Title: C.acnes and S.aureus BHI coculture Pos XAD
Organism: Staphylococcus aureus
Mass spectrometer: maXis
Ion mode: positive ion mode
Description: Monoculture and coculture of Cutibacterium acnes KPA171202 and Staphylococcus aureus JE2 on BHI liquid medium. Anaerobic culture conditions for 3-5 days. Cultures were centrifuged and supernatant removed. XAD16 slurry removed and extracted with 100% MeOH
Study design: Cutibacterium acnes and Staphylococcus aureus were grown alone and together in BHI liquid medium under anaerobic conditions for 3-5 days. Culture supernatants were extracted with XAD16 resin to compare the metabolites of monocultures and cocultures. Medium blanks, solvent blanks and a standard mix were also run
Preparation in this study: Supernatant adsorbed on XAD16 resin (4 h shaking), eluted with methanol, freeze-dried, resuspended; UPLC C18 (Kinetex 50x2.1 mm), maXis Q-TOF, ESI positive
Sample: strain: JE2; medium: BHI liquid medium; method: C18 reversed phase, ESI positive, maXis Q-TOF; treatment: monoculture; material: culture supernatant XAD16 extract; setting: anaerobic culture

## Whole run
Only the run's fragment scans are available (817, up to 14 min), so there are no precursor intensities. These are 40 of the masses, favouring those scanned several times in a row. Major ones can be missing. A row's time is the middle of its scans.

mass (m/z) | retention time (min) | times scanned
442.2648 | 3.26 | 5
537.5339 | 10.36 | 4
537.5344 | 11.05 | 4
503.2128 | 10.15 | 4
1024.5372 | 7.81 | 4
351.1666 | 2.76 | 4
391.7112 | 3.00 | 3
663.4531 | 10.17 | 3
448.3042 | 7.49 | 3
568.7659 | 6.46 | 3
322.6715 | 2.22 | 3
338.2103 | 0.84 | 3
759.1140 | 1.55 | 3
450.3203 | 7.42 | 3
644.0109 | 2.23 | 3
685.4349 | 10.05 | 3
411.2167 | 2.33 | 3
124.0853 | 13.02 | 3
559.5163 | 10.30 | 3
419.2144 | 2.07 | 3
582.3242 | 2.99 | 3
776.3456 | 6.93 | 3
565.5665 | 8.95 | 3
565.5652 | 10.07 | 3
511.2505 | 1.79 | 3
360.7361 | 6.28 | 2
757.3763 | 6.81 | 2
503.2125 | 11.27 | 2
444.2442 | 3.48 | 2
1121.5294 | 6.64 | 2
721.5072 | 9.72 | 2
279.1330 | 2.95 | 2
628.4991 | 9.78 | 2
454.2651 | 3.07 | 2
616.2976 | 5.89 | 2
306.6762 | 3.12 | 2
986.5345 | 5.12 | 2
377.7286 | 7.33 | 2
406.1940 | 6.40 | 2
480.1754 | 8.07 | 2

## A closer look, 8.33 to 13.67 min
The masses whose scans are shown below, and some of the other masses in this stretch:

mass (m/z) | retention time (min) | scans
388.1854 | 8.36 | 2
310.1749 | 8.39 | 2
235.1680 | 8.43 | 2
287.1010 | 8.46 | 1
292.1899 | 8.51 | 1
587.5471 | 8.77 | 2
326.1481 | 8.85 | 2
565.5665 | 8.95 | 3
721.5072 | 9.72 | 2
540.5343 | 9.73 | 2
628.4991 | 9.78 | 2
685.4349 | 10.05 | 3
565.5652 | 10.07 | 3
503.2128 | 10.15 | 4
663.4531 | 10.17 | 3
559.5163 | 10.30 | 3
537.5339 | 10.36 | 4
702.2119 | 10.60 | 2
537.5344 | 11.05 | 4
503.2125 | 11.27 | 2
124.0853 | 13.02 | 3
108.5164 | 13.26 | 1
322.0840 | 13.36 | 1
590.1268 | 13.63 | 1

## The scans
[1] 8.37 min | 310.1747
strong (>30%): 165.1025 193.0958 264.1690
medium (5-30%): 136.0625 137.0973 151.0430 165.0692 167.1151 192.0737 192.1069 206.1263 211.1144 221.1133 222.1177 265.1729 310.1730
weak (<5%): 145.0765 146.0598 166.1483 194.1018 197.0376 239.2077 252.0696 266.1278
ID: Likely formula C15H23N3O4 ([M+H]+, ion C15H24N3O4+). Estimated probability 0.93. Likely class: Carboxylic acids and derivatives. A better scan would help confirm this.
Peak formulas, by exact mass:
  165.0692 C13H9+
  193.0958 C10H13N2O2+
  206.1263 C11H16N3O+
  264.1690 C14H22N3O2+ (CH2O2 lost)
  310.1730 precursor

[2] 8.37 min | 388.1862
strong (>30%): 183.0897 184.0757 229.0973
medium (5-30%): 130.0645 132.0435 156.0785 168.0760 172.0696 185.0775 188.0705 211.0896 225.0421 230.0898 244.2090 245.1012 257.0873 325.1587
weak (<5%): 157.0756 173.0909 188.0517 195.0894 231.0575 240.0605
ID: By mass alone: 172.0696 C6H10N3O3+, 130.0645 C9H8N+.

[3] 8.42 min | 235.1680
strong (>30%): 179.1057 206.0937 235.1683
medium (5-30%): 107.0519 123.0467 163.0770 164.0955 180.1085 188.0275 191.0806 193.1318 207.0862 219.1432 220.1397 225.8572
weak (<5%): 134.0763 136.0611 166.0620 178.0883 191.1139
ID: [M+H]+ of C15H22O2, probably 3,5-Ditert-butyl-4-hydroxybenzaldehyde, CC(C)(C)c1cc(C=O)cc(C(C)(C)C)c1O. Estimated probability 0.85.
Ranked candidates for C15H22O2 [M+H]+:
  3,5-Ditert-butyl-4-hydroxybenzaldehyde, CC(C)(C)c1cc(C=O)cc(C(C)(C)C)c1O, p=85%
  something else, p=15%
Peak formulas, by exact mass:
  179.1057 C11H15O2+ (*c1cc(C=O)cc(C(C)(C)C)c1O)
  235.1683 precursor

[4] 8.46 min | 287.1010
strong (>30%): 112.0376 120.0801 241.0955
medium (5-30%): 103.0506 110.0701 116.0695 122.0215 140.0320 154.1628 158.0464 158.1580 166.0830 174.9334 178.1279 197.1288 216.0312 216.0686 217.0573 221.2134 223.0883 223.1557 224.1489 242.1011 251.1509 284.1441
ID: By mass alone: 120.0801 C8H10N+, 116.0695 C5H10NO2+, 112.0376 C5H6NO2+.

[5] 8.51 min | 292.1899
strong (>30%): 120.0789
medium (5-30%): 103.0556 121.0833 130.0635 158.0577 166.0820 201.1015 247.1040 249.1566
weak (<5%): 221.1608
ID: Likely formula C17H25NO3 ([M+H]+, ion C17H26NO3+). Estimated probability 0.92. Likely class: Carboxylic acids and derivatives. A better scan would help confirm this.
Peak formulas, by exact mass:
  120.0789 C8H10N+
  130.0635 C9H8N+
  158.0577 C10H8NO+

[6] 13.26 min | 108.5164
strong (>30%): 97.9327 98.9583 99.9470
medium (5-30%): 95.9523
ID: Reads as inorganic or metal-containing ion. Estimated probability 0.80.

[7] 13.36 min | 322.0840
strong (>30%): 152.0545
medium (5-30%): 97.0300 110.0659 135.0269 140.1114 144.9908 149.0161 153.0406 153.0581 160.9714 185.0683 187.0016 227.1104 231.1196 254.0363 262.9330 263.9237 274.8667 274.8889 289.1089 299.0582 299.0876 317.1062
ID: Best ion formula, uncertain: C12H17N3NaO4S+. A better scan would help confirm this. Estimated probability 0.78.
Peak formulas, by exact mass:
  144.9908 C3H6NaO3S+
  149.0161 C7H5N2S+
  153.0406 C8H6N2Na+
  185.0683 C11H9N2O+
  187.0016 C5H8NaO4S+

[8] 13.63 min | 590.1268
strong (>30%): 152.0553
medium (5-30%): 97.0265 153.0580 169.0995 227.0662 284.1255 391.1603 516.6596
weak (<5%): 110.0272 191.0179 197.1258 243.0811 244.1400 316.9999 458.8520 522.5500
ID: Likely formula C19H24N7O13P ([M+H]+, ion C19H25N7O13P+). Estimated probability 0.91. Likely class: Purine nucleotides.
Ranked candidates for C19H24N7O13P [M+H]+:
  Nc1nc2c(ncn2C2OC(CO)C(OP(=O)(O)OCC3OC(n4ccc(=O)[nH]c4=O)C(O)C3O)C2O)c(=O)[nH]1, p=10%
  N=c1nc(O)c2ncn(C3OC(COP(=O)(O)OC4C(O)C(CO)OC4n4ccc(O)nc4=O)C(O)C3O)c2[nH]1, p=6%
  Nc1nc2c(ncn2C2OC(COP(=O)(O)OC3C(CO)OC(n4ccc(=O)[nH]c4=O)C3O)C(O)C2O)c(=O)[nH]1, p=5%
  Nc1nc2c(ncn2C2OC(COP(=O)(O)OCC3OC(n4ccc(=O)[nH]c4=O)C(O)C3O)C(O)C2O)c(=O)[nH]1, p=4%
  something else, p=75%
Peak formulas, by exact mass:
  152.0553 C5H6N5O+
  169.0995 C13H13+

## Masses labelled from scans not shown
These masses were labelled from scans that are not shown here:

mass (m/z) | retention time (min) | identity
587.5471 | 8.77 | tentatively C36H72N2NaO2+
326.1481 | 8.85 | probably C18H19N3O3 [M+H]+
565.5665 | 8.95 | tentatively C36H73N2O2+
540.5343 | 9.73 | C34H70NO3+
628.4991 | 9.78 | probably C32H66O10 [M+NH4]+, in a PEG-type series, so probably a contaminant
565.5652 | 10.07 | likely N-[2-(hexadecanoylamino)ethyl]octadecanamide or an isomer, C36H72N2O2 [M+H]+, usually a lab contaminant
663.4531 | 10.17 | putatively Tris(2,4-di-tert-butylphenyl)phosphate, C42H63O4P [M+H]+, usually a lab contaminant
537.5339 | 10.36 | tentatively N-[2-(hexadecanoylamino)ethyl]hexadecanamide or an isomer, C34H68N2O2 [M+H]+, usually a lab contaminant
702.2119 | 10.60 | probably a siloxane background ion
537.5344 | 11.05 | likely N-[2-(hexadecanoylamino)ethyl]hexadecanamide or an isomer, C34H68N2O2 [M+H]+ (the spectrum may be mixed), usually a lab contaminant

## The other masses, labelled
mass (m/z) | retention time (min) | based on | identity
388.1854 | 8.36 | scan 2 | not assigned
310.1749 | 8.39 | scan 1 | probably C15H23N3O4 [M+H]+
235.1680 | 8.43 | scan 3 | likely 3,5-Ditert-butyl-4-hydroxybenzaldehyde, C15H22O2 [M+H]+, usually a lab contaminant
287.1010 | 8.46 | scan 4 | not assigned
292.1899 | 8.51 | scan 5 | probably C17H25NO3 [M+H]+
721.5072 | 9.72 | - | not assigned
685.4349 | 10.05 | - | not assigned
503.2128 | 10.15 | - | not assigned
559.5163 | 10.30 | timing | probably [M+Na]+ of the molecule that gives 537.5339 (tentatively N-[2-(hexadecanoylamino)ethyl]hexadecanamide or an isomer), usually a lab contaminant
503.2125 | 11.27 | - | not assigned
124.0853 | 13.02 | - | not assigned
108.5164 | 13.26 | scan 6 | probably an inorganic or metal-containing ion
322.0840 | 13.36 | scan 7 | tentatively C12H17N3NaO4S+
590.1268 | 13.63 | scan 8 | probably C19H24N7O13P [M+H]+

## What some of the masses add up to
- At 10.36 min, 2 masses probably come from one molecule, tentatively N-[2-(hexadecanoylamino)ethyl]hexadecanamide or an isomer (C34H68N2O2), usually a lab contaminant: 537.5339 [M+H]+ and 559.5163 [M+Na]+.